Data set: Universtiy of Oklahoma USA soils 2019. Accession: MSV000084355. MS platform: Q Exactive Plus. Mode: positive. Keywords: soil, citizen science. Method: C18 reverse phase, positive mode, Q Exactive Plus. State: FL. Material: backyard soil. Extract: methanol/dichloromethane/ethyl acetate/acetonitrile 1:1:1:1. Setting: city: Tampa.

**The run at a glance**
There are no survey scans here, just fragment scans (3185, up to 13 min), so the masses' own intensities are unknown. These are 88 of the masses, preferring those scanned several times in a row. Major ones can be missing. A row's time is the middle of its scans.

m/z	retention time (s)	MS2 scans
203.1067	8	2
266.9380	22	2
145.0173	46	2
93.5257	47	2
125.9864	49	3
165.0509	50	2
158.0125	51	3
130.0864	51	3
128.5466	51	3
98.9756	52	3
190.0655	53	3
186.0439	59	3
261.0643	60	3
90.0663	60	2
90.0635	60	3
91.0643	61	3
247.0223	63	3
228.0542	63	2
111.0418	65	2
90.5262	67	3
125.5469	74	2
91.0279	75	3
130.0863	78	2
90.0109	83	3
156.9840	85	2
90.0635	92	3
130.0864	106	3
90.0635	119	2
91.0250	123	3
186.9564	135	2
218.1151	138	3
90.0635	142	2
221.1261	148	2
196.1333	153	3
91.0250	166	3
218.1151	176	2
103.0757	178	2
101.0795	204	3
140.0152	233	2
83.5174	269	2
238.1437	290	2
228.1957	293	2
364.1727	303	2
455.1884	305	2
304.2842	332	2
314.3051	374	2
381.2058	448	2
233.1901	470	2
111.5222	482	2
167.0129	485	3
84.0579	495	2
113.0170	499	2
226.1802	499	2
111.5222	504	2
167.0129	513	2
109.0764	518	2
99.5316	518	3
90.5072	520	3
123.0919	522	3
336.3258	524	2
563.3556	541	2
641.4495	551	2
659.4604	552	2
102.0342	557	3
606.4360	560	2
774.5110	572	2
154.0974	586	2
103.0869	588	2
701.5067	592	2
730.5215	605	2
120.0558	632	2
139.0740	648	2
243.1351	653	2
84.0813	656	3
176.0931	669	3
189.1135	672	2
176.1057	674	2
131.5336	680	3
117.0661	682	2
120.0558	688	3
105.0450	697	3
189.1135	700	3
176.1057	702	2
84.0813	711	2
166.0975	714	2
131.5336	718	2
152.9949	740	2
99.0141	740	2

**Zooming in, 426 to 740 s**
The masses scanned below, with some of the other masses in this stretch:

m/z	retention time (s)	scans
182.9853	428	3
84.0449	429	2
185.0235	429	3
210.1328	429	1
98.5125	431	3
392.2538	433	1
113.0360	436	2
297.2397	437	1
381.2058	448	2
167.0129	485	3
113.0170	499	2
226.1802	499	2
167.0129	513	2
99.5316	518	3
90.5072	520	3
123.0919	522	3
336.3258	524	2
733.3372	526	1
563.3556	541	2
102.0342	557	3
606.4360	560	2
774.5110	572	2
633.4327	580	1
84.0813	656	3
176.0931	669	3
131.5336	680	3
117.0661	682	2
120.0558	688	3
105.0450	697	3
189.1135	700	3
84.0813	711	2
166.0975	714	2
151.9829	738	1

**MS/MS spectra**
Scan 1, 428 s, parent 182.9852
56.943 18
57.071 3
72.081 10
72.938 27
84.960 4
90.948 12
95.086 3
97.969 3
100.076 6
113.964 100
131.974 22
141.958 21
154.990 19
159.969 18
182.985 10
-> Likely inorganic or metal-containing ion.

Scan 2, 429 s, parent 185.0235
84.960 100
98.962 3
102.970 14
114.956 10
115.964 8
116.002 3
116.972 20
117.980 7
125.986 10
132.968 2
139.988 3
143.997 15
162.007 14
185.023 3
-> Likely inorganic or metal-containing ion.

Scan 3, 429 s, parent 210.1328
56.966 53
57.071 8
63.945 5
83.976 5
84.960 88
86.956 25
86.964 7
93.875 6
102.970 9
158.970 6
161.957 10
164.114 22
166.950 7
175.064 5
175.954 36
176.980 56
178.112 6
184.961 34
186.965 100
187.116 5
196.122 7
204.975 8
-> Likely inorganic or metal-containing ion.

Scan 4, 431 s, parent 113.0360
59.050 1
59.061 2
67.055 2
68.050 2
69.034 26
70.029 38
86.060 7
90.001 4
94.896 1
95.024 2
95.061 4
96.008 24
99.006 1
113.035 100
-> [M+H]+ of C4H4N2O2; best candidate, uncertain: Uracil, O=c1cc[nH]c(=O)[nH]1.
Possible structures for C4H4N2O2 [M+H]+ (probability): 0.52 Uracil, O=c1cc[nH]c(=O)[nH]1; 0.48 something else
Annotated peaks: m/z 70.029 C3H4NO+ (loss of HNCO); m/z 95.024 C4H3N2O+ (loss of H2O); m/z 96.008 C4H2NO2+ (loss of NH3); m/z 113.035 precursor

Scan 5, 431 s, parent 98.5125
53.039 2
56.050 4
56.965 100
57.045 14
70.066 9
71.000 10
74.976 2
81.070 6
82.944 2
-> No confident match or formula.

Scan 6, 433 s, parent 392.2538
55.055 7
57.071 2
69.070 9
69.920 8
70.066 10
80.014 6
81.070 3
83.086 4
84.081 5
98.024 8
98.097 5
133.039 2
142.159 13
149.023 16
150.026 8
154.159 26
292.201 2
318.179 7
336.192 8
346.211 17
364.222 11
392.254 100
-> Ion formula probably C21H34N3O4+. The call may need more than this one scan.
Possible structures for C21H33N3O4 [M+H]+ (probability): 0.10 CC(C)(C)C(=O)Nc1cc(NC(=O)C(C)(C)C)c(O)c(NC(=O)C(C)(C)C)c1 (in silico); 0.90 something else
Annotated peaks: m/z 55.055 C4H7+; m/z 57.071 C4H9+; m/z 69.070 C5H9+; m/z 70.066 C4H8N+; m/z 80.014 C4H2NO+; m/z 81.070 C6H9+; m/z 83.086 C6H11+; m/z 84.081 C5H10N+; m/z 98.024 C4H4NO2+; m/z 98.097 C6H12N+; m/z 133.039 C7H5N2O+; m/z 142.159 C9H20N+; m/z 149.023 C8H5O3+; m/z 154.159 C10H20N+; m/z 292.201 C16H26N3O2+; m/z 336.192 C17H26N3O4+ (loss of C4H8); m/z 346.211 C19H28N3O3+ (loss of C2H6O); m/z 392.254 precursor

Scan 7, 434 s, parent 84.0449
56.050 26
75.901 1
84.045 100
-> Ion formula C4H6NO+; adduct and structure open. This scan alone may not settle the call.
Annotated peaks: m/z 56.050 C3H6N+ (loss of CO); m/z 84.045 precursor

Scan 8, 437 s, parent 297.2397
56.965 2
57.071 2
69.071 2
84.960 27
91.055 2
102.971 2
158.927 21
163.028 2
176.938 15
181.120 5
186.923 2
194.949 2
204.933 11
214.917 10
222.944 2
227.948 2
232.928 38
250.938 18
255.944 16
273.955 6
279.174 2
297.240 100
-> Likely inorganic or metal-containing ion.

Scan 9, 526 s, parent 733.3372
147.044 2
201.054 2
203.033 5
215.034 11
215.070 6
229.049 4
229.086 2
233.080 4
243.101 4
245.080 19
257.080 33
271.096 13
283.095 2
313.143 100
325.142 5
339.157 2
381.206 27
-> Ion formula probably C45H49O9+.
Annotated peaks: m/z 203.033 C11H7O4+; m/z 215.034 C12H7O4+; m/z 215.070 C13H11O3+; m/z 229.049 C13H9O4+; m/z 257.080 C15H13O4+; m/z 271.096 C16H15O4+; m/z 313.143 C19H21O4+; m/z 381.206 C24H29O4+

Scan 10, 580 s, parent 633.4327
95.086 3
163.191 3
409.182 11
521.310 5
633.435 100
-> Ion formula probably C35H62NaO8+.
Annotated peaks: m/z 95.086 C7H11+; m/z 409.182 C19H30NaO8+; m/z 521.310 C27H46NaO8+; m/z 633.435 precursor

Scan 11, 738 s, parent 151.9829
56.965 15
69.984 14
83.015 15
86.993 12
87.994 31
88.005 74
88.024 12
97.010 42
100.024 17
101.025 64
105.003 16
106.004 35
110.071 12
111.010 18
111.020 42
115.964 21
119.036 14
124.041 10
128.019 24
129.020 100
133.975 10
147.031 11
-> Unassigned.

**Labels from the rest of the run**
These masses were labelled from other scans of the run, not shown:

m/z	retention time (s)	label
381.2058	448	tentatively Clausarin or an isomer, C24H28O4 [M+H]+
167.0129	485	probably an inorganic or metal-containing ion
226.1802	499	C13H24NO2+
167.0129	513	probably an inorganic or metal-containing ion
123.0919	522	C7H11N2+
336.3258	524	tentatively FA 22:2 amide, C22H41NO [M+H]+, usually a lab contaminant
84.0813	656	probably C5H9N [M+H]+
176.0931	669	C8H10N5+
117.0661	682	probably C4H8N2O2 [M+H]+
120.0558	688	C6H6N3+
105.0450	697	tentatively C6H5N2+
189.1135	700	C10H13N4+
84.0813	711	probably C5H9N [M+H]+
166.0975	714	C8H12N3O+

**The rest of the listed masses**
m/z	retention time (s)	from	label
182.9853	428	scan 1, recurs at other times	probably an inorganic or metal-containing ion (perhaps background, or a peak's tail)
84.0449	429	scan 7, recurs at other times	probably C4H6NO+ (perhaps background, or a peak's tail)
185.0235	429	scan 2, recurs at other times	probably an inorganic or metal-containing ion (perhaps background, or a peak's tail)
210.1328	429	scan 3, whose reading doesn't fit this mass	not assigned
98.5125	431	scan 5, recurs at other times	not assigned (perhaps background, or a peak's tail)
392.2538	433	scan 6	tentatively C21H34N3O4+
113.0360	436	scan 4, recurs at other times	tentatively Uracil, C4H4N2O2 [M+H]+ (perhaps background, or a peak's tail)
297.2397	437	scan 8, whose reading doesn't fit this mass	not assigned
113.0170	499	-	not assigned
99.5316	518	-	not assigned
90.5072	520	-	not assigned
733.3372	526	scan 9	tentatively C45H49O9+
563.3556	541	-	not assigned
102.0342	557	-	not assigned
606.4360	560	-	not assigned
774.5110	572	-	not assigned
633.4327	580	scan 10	tentatively C35H62NaO8+
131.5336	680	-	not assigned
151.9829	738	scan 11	not assigned